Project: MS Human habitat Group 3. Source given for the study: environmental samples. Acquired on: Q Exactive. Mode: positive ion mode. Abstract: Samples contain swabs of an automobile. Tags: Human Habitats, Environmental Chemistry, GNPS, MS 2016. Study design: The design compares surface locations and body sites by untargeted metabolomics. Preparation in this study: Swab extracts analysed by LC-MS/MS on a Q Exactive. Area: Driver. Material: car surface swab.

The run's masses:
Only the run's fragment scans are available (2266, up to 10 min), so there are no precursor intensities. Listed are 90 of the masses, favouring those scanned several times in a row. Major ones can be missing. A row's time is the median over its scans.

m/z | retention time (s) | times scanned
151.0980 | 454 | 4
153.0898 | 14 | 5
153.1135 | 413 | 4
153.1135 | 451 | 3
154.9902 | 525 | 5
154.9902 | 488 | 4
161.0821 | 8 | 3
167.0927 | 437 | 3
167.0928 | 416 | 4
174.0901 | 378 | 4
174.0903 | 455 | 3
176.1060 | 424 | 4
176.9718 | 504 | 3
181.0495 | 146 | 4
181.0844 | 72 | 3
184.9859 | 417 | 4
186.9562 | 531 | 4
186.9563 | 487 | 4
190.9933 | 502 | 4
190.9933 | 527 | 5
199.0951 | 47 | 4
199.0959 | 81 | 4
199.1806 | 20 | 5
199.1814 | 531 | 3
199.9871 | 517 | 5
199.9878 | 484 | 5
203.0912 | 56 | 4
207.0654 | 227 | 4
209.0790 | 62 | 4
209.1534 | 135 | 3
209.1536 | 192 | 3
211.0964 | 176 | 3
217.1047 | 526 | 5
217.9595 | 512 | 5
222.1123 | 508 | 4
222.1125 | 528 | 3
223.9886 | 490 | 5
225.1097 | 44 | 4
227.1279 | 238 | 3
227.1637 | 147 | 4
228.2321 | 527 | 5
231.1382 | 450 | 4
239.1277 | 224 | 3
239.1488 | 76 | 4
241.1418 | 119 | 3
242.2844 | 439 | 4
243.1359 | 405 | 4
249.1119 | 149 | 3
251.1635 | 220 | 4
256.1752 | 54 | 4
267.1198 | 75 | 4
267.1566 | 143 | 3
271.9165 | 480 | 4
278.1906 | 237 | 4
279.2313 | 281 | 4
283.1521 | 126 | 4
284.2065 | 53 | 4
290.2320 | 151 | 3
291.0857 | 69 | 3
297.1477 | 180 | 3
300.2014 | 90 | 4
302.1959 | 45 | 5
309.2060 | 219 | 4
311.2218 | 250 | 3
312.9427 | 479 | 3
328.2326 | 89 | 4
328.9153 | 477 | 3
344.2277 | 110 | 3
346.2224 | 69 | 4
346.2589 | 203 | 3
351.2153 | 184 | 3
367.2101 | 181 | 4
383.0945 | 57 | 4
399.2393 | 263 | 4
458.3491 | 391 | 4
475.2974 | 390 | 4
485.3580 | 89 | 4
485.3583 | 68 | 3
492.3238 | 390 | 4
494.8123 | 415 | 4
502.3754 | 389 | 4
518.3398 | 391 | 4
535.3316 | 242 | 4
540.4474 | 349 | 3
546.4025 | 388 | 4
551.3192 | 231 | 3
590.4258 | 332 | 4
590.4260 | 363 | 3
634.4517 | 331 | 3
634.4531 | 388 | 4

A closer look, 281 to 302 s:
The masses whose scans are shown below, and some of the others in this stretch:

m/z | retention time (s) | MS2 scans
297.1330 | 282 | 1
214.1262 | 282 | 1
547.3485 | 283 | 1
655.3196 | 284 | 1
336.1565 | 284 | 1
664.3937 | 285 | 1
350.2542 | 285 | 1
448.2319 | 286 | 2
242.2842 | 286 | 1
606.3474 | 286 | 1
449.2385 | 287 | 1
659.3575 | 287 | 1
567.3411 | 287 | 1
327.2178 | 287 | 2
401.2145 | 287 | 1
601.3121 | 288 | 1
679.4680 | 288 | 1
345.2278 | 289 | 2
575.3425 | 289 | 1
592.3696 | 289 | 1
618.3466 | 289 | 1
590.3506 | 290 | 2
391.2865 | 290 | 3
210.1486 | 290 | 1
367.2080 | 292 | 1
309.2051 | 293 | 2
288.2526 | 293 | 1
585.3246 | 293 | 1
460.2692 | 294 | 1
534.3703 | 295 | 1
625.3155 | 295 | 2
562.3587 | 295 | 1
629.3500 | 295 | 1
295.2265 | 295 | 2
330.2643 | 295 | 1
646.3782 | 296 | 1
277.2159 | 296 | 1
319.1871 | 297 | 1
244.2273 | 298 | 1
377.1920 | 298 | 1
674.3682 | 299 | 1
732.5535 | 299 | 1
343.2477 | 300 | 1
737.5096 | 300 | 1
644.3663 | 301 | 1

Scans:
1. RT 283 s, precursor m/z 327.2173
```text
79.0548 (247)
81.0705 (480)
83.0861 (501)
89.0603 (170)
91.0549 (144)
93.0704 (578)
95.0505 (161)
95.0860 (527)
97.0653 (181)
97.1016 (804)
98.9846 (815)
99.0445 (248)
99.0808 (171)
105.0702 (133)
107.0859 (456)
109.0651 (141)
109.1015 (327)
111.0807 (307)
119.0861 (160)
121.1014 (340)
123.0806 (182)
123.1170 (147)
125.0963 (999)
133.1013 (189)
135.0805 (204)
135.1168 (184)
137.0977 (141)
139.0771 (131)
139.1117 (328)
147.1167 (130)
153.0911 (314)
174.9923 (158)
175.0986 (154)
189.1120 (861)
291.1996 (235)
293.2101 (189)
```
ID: Best ion formula, uncertain: C18H31O5+.
Peak assignments:
- m/z 79.0548 C6H7+
- m/z 81.0705 C6H9+
- m/z 83.0861 C6H11+
- m/z 91.0549 C7H7+
- m/z 93.0704 C7H9+
- m/z 95.0860 C7H11+
- m/z 97.0653 C6H9O+
- m/z 97.1016 C7H13+
- m/z 99.0445 C5H7O2+
- m/z 99.0808 C6H11O+
- m/z 105.0702 C8H9+
- m/z 107.0859 C8H11+
- m/z 109.0651 C7H9O+
- m/z 109.1015 C8H13+
- m/z 111.0807 C7H11O+
- m/z 119.0861 C9H11+
- m/z 121.1014 C9H13+
- m/z 123.1170 C9H15+
- m/z 135.1168 C10H15+ (loss of C8H16O5)
- m/z 139.1117 C9H15O+ (loss of C9H16O4)
- m/z 147.1167 C11H15+ (loss of C7H16O5)
- m/z 153.0911 C9H13O2+ (loss of C9H18O3)
- m/z 189.1120 C9H17O4+ (loss of C9H14O)

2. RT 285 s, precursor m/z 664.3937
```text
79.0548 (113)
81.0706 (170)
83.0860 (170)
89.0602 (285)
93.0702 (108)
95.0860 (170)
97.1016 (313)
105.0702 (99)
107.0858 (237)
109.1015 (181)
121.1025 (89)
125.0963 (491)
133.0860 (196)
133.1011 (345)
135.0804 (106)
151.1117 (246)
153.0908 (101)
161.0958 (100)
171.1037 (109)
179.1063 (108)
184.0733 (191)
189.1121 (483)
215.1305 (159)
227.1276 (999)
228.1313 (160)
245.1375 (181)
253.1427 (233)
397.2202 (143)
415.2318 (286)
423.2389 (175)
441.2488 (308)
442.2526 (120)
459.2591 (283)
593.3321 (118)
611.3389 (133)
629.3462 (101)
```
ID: C32H58NO13+; most likely C32H54O13 as [M+NH4]+. No structure assigned.
Peak assignments:
- m/z 79.0548 C6H7+
- m/z 81.0706 C6H9+
- m/z 83.0860 C6H11+
- m/z 89.0602 C4H9O2+
- m/z 93.0702 C7H9+
- m/z 95.0860 C7H11+
- m/z 97.1016 C7H13+
- m/z 105.0702 C8H9+
- m/z 107.0858 C8H11+
- m/z 109.1015 C8H13+
- m/z 151.1117 C10H15O+
- m/z 153.0908 C9H13O2+
- m/z 161.0958 C11H13O+
- m/z 171.1037 C12H13N+•
- m/z 179.1063 C11H15O2+
- m/z 189.1121 C9H17O4+
- m/z 215.1305 C14H17NO+•
- m/z 227.1276 C12H19O4+
- m/z 245.1375 C12H21O5+
- m/z 253.1427 C14H21O4+
- m/z 415.2318 C21H35O8+
- m/z 441.2488 C23H37O8+
- m/z 459.2591 C23H39O9+
- m/z 593.3321 C32H49O10+

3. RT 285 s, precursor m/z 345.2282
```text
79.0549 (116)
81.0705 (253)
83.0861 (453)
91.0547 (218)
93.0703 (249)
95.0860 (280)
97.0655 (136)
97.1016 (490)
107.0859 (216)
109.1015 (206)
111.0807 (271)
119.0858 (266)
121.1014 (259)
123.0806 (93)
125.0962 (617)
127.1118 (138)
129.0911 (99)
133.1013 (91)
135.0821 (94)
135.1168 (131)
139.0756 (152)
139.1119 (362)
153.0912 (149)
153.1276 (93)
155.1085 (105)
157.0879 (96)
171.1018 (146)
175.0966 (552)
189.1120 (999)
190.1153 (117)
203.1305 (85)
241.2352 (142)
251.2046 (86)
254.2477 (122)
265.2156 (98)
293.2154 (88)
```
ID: C18H33O6+; most likely C18H32O6 as [M+H]+. No structure assigned.
Ranked candidates for C18H32O6 [M+H]+:
- O=C(O)CCCCCCCCCOC(=O)CCCCCCC(=O)O (in silico): 0.10
- none of these: 0.90
Peak assignments:
- m/z 79.0549 C6H7+
- m/z 81.0705 C6H9+
- m/z 83.0861 C6H11+
- m/z 91.0547 C7H7+
- m/z 93.0703 C7H9+
- m/z 95.0860 C7H11+
- m/z 97.0655 C6H9O+
- m/z 97.1016 C7H13+
- m/z 107.0859 C8H11+
- m/z 109.1015 C8H13+
- m/z 111.0807 C7H11O+
- m/z 119.0858 C9H11+
- m/z 121.1014 C9H13+
- m/z 127.1118 C8H15O+
- m/z 129.0911 C7H13O2+
- m/z 135.1168 C10H15+
- m/z 139.0756 C8H11O2+
- m/z 139.1119 C9H15O+
- m/z 153.0912 C9H13O2+ (loss of C9H20O4)
- m/z 153.1276 C10H17O+ (loss of C8H16O5)
- m/z 171.1018 C9H15O3+ (loss of C9H18O3)
- m/z 175.0966 C8H15O4+ (loss of C10H18O2)
- m/z 189.1120 C9H17O4+ (loss of C9H16O2)
- m/z 265.2156 C17H29O2+ (loss of CH4O4)

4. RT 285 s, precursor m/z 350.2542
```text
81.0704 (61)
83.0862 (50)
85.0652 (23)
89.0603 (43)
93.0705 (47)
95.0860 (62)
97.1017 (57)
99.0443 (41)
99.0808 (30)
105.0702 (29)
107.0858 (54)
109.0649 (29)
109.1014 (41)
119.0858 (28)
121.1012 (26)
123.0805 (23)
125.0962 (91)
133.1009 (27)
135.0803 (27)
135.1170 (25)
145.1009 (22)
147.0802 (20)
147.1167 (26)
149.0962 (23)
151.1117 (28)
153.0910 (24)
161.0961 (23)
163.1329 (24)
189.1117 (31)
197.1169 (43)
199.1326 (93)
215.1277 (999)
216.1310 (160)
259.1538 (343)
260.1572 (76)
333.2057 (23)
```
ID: Composition C17H36NO6+; not identified further. Much of the strong signal is not assigned to this ion.

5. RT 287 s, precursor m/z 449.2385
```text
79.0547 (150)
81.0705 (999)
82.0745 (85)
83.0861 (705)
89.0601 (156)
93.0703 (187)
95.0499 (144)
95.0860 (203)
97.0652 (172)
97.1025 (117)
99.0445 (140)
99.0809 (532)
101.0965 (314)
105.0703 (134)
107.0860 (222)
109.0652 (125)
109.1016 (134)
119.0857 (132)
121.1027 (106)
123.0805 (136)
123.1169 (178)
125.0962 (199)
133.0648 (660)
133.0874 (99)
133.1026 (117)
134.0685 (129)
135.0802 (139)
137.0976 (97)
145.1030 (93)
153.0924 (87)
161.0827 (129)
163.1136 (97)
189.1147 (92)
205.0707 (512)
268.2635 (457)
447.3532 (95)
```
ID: Best ion formula, uncertain: C21H37O10+. Another ion of the same compound would help confirm this.
Peak assignments:
- m/z 79.0547 C6H7+
- m/z 81.0705 C6H9+
- m/z 83.0861 C6H11+
- m/z 89.0601 C4H9O2+
- m/z 93.0703 C7H9+
- m/z 95.0499 C6H7O+
- m/z 95.0860 C7H11+
- m/z 97.0652 C6H9O+
- m/z 99.0445 C5H7O2+
- m/z 99.0809 C6H11O+
- m/z 101.0965 C6H13O+
- m/z 105.0703 C8H9+
- m/z 107.0860 C8H11+
- m/z 109.0652 C7H9O+
- m/z 109.1016 C8H13+
- m/z 119.0857 C9H11+
- m/z 123.1169 C9H15+
- m/z 133.0648 C9H9O+
- m/z 205.0707 C8H13O6+

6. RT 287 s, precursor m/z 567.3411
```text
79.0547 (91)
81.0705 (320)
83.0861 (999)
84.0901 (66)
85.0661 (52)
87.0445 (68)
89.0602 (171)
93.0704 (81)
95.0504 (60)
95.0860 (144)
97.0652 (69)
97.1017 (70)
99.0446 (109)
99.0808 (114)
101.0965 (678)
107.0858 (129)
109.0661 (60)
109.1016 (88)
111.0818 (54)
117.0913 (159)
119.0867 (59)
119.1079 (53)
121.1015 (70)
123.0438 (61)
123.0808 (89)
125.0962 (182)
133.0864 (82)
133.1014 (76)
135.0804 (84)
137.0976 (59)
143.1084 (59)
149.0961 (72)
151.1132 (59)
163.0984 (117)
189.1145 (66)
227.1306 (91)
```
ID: Small ions: 149.0961 C10H13O+, 121.1015 C9H13+, 117.0913 C6H13O2+, 109.1016 C8H13+, 107.0858 C8H11+, 101.0965 C6H13O+, 99.0808 C6H11O+, 99.0446 C5H7O2+, 97.1017 C7H13+, 97.0652 C6H9O+, 95.0860 C7H11+, 93.0704 C7H9+, 89.0602 C4H9O2+, 87.0445 C4H7O2+, 83.0861 C6H11+, 81.0705 C6H9+, 79.0547 C6H7+. Possible markers: 89.0602 (polyethylene glycol unit). Candidate ion formulas, none certain: C26H52N2O9P+ 0.08. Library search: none.

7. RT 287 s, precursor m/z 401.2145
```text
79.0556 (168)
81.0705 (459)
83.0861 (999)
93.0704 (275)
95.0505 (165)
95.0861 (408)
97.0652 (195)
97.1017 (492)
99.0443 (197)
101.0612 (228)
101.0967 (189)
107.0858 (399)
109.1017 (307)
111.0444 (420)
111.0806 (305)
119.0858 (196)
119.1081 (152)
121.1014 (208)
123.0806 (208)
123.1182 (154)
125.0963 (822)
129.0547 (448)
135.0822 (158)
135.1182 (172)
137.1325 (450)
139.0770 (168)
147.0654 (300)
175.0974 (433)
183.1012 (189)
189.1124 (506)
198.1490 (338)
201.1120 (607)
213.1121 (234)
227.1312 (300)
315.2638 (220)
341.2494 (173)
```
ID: Composition C20H33O8+; not identified further.
Peak assignments:
- m/z 81.0705 C6H9+
- m/z 83.0861 C6H11+
- m/z 93.0704 C7H9+
- m/z 95.0861 C7H11+
- m/z 97.0652 C6H9O+
- m/z 97.1017 C7H13+
- m/z 99.0443 C5H7O2+
- m/z 101.0967 C6H13O+
- m/z 107.0858 C8H11+
- m/z 109.1017 C8H13+
- m/z 111.0444 C6H7O2+
- m/z 111.0806 C7H11O+
- m/z 119.0858 C9H11+
- m/z 121.1014 C9H13+
- m/z 129.0547 C6H9O3+
- m/z 137.1325 C10H17+
- m/z 147.0654 C6H11O4+
- m/z 175.0974 C8H15O4+
- m/z 183.1012 C10H15O3+
- m/z 189.1124 C9H17O4+
- m/z 201.1120 C10H17O4+
- m/z 213.1121 C11H17O4+ (loss of C9H16O4)

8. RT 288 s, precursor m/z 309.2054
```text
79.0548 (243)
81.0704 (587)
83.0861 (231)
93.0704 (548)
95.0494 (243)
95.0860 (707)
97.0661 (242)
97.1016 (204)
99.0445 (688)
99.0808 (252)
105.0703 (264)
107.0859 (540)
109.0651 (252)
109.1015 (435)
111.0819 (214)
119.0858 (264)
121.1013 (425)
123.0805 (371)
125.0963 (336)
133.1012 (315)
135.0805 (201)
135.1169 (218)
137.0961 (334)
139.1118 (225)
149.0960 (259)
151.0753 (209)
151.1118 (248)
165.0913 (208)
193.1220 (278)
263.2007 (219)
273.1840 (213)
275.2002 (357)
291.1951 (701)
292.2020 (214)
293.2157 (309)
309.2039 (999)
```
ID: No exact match. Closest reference: FA 18:3;O2 ([M+H-H2O]+ 293.2111), shifted by +15.9949 (+O). Ion formula C18H29O4+. Most simply an extra oxygen (hydroxylated or oxidized form), position undetermined. The scaffold is a hypothesis.
Peak assignments:
- m/z 79.0548 C6H7+
- m/z 81.0704 C6H9+
- m/z 83.0861 C6H11+
- m/z 93.0704 C7H9+
- m/z 95.0494 C6H7O+
- m/z 95.0860 C7H11+
- m/z 97.1016 C7H13+
- m/z 99.0445 C5H7O2+
- m/z 99.0808 C6H11O+
- m/z 105.0703 C8H9+
- m/z 107.0859 C8H11+
- m/z 109.0651 C7H9O+
- m/z 109.1015 C8H13+
- m/z 119.0858 C9H11+ (loss of C9H18O4)
- m/z 121.1013 C9H13+ (loss of C9H16O4)
- m/z 135.1169 C10H15+ (loss of C8H14O4)
- m/z 137.0961 C9H13O+ (loss of C9H16O3)
- m/z 139.1118 C9H15O+ (loss of C9H14O3)
- m/z 149.0960 C10H13O+ (loss of C8H16O3)
- m/z 151.0753 C9H11O2+ (loss of C9H18O2)
- m/z 151.1118 C10H15O+ (loss of C8H14O3)
- m/z 165.0913 C10H13O2+ (loss of C8H16O2)
- m/z 193.1220 C12H17O2+ (loss of C6H12O2)
- m/z 291.1951 C18H27O3+ (loss of H2O)
- m/z 309.2039 C18H29O4+ precursor

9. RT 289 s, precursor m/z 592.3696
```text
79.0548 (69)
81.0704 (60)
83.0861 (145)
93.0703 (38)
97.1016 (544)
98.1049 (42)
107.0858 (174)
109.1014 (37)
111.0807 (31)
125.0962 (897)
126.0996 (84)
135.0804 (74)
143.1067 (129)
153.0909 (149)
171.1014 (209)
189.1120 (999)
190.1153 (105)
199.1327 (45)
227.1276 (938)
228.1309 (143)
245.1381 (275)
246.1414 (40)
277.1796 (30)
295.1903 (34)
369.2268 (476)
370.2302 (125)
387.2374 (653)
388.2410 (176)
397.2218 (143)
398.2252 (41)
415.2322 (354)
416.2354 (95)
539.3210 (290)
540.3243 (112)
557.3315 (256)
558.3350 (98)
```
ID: C29H54NO11+; most likely C29H50O11 as [M+NH4]+. No structure assigned.
Peak assignments:
- m/z 79.0548 C6H7+
- m/z 81.0704 C6H9+
- m/z 83.0861 C6H11+
- m/z 97.1016 C7H13+
- m/z 107.0858 C8H11+
- m/z 143.1067 C8H15O2+
- m/z 153.0909 C9H13O2+
- m/z 171.1014 C9H15O3+
- m/z 189.1120 C9H17O4+
- m/z 199.1327 C11H19O3+
- m/z 227.1276 C12H19O4+
- m/z 245.1381 C12H21O5+
- m/z 369.2268 C20H33O6+
- m/z 387.2374 C20H35O7+
- m/z 415.2322 C21H35O8+ (loss of C8H19NO3)
- m/z 539.3210 C29H47O9+ (loss of 2 H2O + NH3)
- m/z 557.3315 C29H49O10+ (loss of H2O + NH3)

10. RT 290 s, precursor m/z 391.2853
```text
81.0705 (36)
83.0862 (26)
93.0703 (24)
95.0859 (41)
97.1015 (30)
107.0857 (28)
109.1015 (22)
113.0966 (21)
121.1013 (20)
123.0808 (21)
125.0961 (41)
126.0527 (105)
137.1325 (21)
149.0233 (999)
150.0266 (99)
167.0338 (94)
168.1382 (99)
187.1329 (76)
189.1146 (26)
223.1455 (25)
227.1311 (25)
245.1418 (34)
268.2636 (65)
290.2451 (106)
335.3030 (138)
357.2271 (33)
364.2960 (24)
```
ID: C24H39O4+; most likely C24H38O4 as [M+H]+. No structure assigned.
Peak assignments:
- m/z 95.0859 C7H11+
- m/z 149.0233 C8H5O3+
- m/z 167.0338 C8H7O4+
- m/z 187.1329 C10H19O3+

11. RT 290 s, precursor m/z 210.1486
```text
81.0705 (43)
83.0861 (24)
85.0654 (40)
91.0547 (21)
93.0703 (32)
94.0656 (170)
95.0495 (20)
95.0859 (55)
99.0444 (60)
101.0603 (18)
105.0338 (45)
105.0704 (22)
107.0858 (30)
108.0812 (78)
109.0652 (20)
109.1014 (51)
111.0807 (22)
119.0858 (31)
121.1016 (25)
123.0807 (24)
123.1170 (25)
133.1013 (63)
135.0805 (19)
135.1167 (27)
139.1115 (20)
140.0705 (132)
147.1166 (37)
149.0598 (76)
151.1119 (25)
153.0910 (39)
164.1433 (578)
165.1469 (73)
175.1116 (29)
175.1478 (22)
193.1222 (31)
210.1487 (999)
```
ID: Composition C12H20NO2+; not identified further.
Peak assignments:
- m/z 81.0705 C6H9+ (loss of C6H11NO2)
- m/z 83.0861 C6H11+ (loss of C6H9NO2)
- m/z 85.0654 C5H9O+ (loss of C7H11NO)
- m/z 93.0703 C7H9+ (loss of C5H11NO2)
- m/z 94.0656 C6H8N+ (loss of C6H12O2)
- m/z 95.0859 C7H11+ (loss of C5H9NO2)
- m/z 99.0444 C5H7O2+ (loss of C7H13N)
- m/z 105.0338 C7H5O+
- m/z 107.0858 C8H11+ (loss of C4H9NO2)
- m/z 108.0812 C7H10N+ (loss of C5H10O2)
- m/z 109.1014 C8H13+ (loss of C4H7NO2)
- m/z 119.0858 C9H11+ (loss of C3H9NO2)
- m/z 121.1016 C9H13+ (loss of C3H7NO2)
- m/z 123.1170 C9H15+ (loss of C3H5NO2)
- m/z 135.1167 C10H15+ (loss of C2H5NO2)
- m/z 140.0705 C7H10NO2+ (loss of C5H10)
- m/z 147.1166 C11H15+ (loss of CH5NO2)
- m/z 151.1119 C10H15O+ (loss of C2H5NO)
- m/z 153.0910 C9H13O2+ (loss of C3H7N)
- m/z 164.1433 C11H18N+ (loss of CH2O2)
- m/z 175.1116 C12H15O+ (loss of H2O + NH3)
- m/z 193.1222 C12H17O2+ (loss of NH3)
- m/z 210.1487 C12H20NO2+ precursor

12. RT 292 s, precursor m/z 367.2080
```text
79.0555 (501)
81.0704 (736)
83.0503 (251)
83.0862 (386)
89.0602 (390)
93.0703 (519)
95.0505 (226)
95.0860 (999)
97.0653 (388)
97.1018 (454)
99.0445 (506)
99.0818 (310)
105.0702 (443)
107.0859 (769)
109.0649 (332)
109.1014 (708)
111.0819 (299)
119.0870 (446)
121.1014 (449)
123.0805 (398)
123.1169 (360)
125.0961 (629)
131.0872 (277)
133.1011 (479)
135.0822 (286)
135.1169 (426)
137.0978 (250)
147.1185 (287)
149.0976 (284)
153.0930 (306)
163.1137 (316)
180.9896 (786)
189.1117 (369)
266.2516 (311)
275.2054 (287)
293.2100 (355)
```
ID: Small ions: 135.1169 C10H15+, 123.1169 C9H15+, 121.1014 C9H13+, 109.1014 C8H13+, 109.0649 C7H9O+, 107.0859 C8H11+, 105.0702 C8H9+, 99.0445 C5H7O2+, 97.1018 C7H13+, 97.0653 C6H9O+, 95.0860 C7H11+, 93.0703 C7H9+, 89.0602 C4H9O2+, 83.0862 C6H11+, 81.0704 C6H9+. Possible markers: 89.0602 (polyethylene glycol unit). Formula: undetermined. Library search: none.

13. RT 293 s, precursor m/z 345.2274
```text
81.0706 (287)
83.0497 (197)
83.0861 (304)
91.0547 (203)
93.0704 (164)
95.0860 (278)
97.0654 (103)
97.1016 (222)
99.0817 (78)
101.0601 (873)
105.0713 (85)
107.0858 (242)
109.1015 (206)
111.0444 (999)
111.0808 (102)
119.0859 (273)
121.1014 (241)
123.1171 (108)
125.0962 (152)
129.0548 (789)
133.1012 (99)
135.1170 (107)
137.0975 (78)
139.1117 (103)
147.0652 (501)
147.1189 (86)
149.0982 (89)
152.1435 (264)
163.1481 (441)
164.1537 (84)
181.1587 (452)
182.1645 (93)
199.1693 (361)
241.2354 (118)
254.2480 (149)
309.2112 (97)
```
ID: C18H33O6+; most likely C18H32O6 as [M+H]+. No structure assigned.
Ranked candidates for C18H32O6 [M+H]+:
- O=C(O)CCCCCCCCCCCOC(=O)CCCCC(=O)O (in silico): 0.12
- none of these: 0.88
Peak assignments:
- m/z 81.0706 C6H9+
- m/z 83.0497 C5H7O+
- m/z 83.0861 C6H11+
- m/z 91.0547 C7H7+
- m/z 93.0704 C7H9+
- m/z 95.0860 C7H11+
- m/z 97.0654 C6H9O+
- m/z 97.1016 C7H13+
- m/z 101.0601 C5H9O2+
- m/z 107.0858 C8H11+
- m/z 109.1015 C8H13+
- m/z 111.0444 C6H7O2+
- m/z 111.0808 C7H11O+
- m/z 119.0859 C9H11+
- m/z 121.1014 C9H13+
- m/z 123.1171 C9H15+
- m/z 129.0548 C6H9O3+
- m/z 135.1170 C10H15+
- m/z 139.1117 C9H15O+
- m/z 147.0652 C6H11O4+ (loss of C12H22O2)
- m/z 163.1481 C12H19+ (loss of C6H14O6)
- m/z 181.1587 C12H21O+ (loss of C6H12O5)
- m/z 199.1693 C12H23O2+ (loss of C6H10O4)

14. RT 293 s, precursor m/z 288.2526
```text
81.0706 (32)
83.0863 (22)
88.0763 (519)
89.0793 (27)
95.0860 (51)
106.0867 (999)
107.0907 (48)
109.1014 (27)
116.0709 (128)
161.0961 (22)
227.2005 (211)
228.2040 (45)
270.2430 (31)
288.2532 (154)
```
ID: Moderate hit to Lauryl diethanolamide, CCCCCCCCCCCC(=O)N(CCO)CCO; C16H33NO3 as [M+H]+. The formula is firmer than the structure. Chain isomers are possible.
Peak assignments:
- m/z 81.0706 C6H9+
- m/z 83.0863 C6H11+
- m/z 88.0763 C4H10NO+
- m/z 95.0860 C7H11+
- m/z 106.0867 C4H12NO2+ (loss of C12H22O)
- m/z 109.1014 C8H13+
- m/z 227.2005 C14H27O2+ (loss of C2H7NO)
- m/z 270.2430 C16H32NO2+ (loss of H2O)
- m/z 288.2532 C16H34NO3+ precursor

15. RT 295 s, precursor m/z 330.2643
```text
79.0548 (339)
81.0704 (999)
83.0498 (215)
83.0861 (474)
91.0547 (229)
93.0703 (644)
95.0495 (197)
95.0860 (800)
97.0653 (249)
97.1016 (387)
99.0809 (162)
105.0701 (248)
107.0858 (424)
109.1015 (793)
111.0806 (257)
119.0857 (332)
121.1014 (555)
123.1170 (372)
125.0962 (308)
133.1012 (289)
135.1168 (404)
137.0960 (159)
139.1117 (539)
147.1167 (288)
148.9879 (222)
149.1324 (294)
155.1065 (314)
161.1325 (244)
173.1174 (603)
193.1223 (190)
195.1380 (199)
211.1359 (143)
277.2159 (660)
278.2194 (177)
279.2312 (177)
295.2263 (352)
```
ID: C18H36NO4+; most likely C18H32O4 as [M+NH4]+. No structure assigned.
Peak assignments:
- m/z 79.0548 C6H7+
- m/z 81.0704 C6H9+
- m/z 83.0498 C5H7O+
- m/z 83.0861 C6H11+
- m/z 91.0547 C7H7+
- m/z 93.0703 C7H9+
- m/z 95.0495 C6H7O+
- m/z 95.0860 C7H11+
- m/z 97.0653 C6H9O+
- m/z 97.1016 C7H13+
- m/z 99.0809 C6H11O+
- m/z 105.0701 C8H9+
- m/z 107.0858 C8H11+
- m/z 109.1015 C8H13+
- m/z 111.0806 C7H11O+
- m/z 119.0857 C9H11+
- m/z 121.1014 C9H13+
- m/z 123.1170 C9H15+
- m/z 135.1168 C10H15+
- m/z 137.0960 C9H13O+
- m/z 139.1117 C9H15O+ (loss of C9H21NO3)
- m/z 147.1167 C11H15+
- m/z 149.1324 C11H17+
- m/z 155.1065 C9H15O2+ (loss of C9H21NO2)
- m/z 161.1325 C12H17+
- m/z 173.1174 C9H17O3+ (loss of C9H19NO)
- m/z 277.2159 C18H29O2+ (loss of 2 H2O + NH3)
- m/z 295.2263 C18H31O3+ (loss of H2O + NH3)

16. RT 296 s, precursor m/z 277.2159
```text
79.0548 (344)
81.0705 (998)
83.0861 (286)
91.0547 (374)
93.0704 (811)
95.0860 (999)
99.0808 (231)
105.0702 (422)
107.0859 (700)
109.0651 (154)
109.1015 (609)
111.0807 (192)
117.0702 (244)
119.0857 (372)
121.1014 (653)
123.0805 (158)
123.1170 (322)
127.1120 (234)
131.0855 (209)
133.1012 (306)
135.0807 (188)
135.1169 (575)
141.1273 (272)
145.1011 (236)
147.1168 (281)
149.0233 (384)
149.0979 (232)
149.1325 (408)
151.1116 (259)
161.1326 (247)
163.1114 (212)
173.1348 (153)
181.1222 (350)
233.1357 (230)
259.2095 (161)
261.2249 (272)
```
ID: Comes out with scan 15, and the two masses fit one molecule, C18H32O4, as [M+NH4]+ there and [M+H-2H2O]+ here. From this scan alone: Level 3: C18H28O2 | [M+H]+ | FA 18:4 or isomer.
Peak assignments:
- m/z 79.0548 C6H7+ (loss of C12H22O2)
- m/z 81.0705 C6H9+ (loss of C12H20O2)
- m/z 83.0861 C6H11+ (loss of C12H18O2)
- m/z 91.0547 C7H7+ (loss of C11H22O2)
- m/z 93.0704 C7H9+ (loss of C11H20O2)
- m/z 95.0860 C7H11+ (loss of C11H18O2)
- m/z 99.0808 C6H11O+ (loss of C12H18O)
- m/z 105.0702 C8H9+ (loss of C10H20O2)
- m/z 107.0859 C8H11+ (loss of C10H18O2)
- m/z 109.0651 C7H9O+ (loss of C11H20O)
- m/z 109.1015 C8H13+ (loss of C10H16O2)
- m/z 111.0807 C7H11O+ (loss of C11H18O)
- m/z 117.0702 C9H9+ (loss of C9H20O2)
- m/z 119.0857 C9H11+ (loss of C9H18O2)
- m/z 121.1014 C9H13+ (loss of C9H16O2)
- m/z 123.1170 C9H15+ (loss of C9H14O2)
- m/z 131.0855 C10H11+ (loss of C8H18O2)
- m/z 135.1169 C10H15+ (loss of C8H14O2)
- m/z 145.1011 C11H13+ (loss of C7H16O2)
- m/z 147.1168 C11H15+ (loss of C7H14O2)
- m/z 149.1325 C11H17+ (loss of C7H12O2)
- m/z 151.1116 C10H15O+ (loss of C8H14O)
- m/z 161.1326 C12H17+ (loss of C6H12O2)
- m/z 163.1114 C11H15O+ (loss of C7H14O)

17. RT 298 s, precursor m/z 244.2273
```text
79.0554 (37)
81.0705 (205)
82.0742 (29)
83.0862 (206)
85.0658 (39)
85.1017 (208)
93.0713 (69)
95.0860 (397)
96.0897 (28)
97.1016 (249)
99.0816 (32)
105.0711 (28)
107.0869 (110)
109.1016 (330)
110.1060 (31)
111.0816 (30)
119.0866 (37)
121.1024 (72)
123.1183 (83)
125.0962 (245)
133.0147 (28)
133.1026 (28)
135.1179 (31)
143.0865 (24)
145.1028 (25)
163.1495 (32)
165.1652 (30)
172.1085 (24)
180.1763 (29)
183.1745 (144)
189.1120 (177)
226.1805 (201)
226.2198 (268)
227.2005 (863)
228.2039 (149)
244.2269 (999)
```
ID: Composition C14H30NO2+; not identified further.
Peak assignments:
- m/z 81.0705 C6H9+
- m/z 83.0862 C6H11+ (loss of C8H19NO2)
- m/z 85.0658 C5H9O+ (loss of C9H21NO)
- m/z 85.1017 C6H13+ (loss of C8H17NO2)
- m/z 95.0860 C7H11+
- m/z 97.1016 C7H13+ (loss of C7H17NO2)
- m/z 109.1016 C8H13+
- m/z 119.0866 C9H11+
- m/z 183.1745 C12H23O+ (loss of C2H7NO)
- m/z 227.2005 C14H27O2+ (loss of NH3)
- m/z 244.2269 C14H30NO2+ precursor

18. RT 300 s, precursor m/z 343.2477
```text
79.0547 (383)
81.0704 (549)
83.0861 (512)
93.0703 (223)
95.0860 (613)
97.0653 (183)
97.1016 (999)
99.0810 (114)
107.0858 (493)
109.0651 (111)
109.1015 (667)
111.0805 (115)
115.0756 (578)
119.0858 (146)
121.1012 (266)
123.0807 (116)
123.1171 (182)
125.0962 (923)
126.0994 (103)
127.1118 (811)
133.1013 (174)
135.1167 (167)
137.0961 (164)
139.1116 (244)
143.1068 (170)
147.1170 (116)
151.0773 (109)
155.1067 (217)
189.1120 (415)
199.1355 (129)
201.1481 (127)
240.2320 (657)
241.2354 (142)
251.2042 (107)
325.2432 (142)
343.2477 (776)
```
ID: Composition C19H35O5+; not identified further.
Peak assignments:
- m/z 79.0547 C6H7+
- m/z 81.0704 C6H9+
- m/z 83.0861 C6H11+
- m/z 93.0703 C7H9+
- m/z 95.0860 C7H11+
- m/z 97.0653 C6H9O+
- m/z 97.1016 C7H13+
- m/z 99.0810 C6H11O+
- m/z 107.0858 C8H11+
- m/z 109.0651 C7H9O+
- m/z 109.1015 C8H13+
- m/z 111.0805 C7H11O+
- m/z 115.0756 C6H11O2+
- m/z 119.0858 C9H11+
- m/z 121.1012 C9H13+
- m/z 123.1171 C9H15+
- m/z 127.1118 C8H15O+
- m/z 135.1167 C10H15+
- m/z 137.0961 C9H13O+
- m/z 139.1116 C9H15O+
- m/z 143.1068 C8H15O2+
- m/z 147.1170 C11H15+
- m/z 155.1067 C9H15O2+ (loss of C10H20O3)
- m/z 189.1120 C9H17O4+ (loss of C10H18O)
- m/z 201.1481 C11H21O3+ (loss of C8H14O2)
- m/z 343.2477 C19H35O5+ precursor

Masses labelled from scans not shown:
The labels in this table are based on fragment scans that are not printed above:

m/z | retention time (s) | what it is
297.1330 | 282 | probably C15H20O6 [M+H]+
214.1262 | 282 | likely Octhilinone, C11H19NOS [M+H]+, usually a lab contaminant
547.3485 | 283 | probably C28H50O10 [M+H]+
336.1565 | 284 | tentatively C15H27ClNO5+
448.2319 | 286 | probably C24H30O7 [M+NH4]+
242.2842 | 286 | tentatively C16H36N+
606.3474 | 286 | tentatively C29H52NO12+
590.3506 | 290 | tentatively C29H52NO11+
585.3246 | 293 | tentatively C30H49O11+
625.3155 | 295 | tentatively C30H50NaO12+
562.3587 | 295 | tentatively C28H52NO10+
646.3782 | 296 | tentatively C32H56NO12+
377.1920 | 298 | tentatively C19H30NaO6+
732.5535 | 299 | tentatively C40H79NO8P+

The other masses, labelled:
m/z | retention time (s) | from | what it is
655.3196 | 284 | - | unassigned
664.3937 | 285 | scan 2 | probably C32H54O13 [M+NH4]+
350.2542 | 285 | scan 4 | probably C17H36NO6+ (the spectrum may be mixed)
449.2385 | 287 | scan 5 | tentatively C21H37O10+
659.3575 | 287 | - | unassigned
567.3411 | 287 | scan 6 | unassigned
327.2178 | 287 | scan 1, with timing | probably [M+H-H2O]+ of the molecule that gives 345.2278 (C18H32O6)
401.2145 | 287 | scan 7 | C20H33O8+
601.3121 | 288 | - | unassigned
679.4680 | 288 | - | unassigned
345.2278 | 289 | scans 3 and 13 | probably C18H32O6 [M+H]+
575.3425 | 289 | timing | probably [M+H]+ of the molecule that gives 592.3696 (C29H50O11)
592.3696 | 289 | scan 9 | probably C29H50O11 [M+NH4]+
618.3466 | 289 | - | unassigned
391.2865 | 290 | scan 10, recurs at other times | probably C24H38O4 [M+H]+ (perhaps background, or a peak's tail)
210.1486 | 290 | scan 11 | C12H20NO2+
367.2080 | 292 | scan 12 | unassigned
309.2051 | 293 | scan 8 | C18H29O4+
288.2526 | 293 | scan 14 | tentatively Lauryl diethanolamide or an isomer, C16H33NO3 [M+H]+, usually a lab contaminant
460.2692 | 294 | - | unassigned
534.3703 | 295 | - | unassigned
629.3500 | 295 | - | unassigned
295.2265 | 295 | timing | probably [M+H-H2O]+ of the molecule that gives 330.2643 (C18H32O4)
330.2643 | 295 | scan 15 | probably C18H32O4 [M+NH4]+
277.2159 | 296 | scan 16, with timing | tentatively FA 18:4 or an isomer, C18H28O2 [M+H]+, though it may just be [M+H-2H2O]+ of the molecule that gives 330.2643 (C18H32O4)
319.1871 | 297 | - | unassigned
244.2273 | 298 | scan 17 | C14H30NO2+
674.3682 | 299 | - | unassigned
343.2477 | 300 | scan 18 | C19H35O5+
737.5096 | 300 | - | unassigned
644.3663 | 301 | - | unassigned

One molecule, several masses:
- At 289 s, 2 masses probably come from one molecule, C18H32O6: 345.2278 [M+H]+ and 327.2178 [M+H-H2O]+.
- At 289 s, 2 masses probably come from one molecule, C29H50O11: 592.3696 [M+NH4]+ and 575.3425 [M+H]+.
- At 295 s, 2 masses probably come from one molecule, C18H32O4: 330.2643 [M+NH4]+ and 295.2265 [M+H-H2O]+.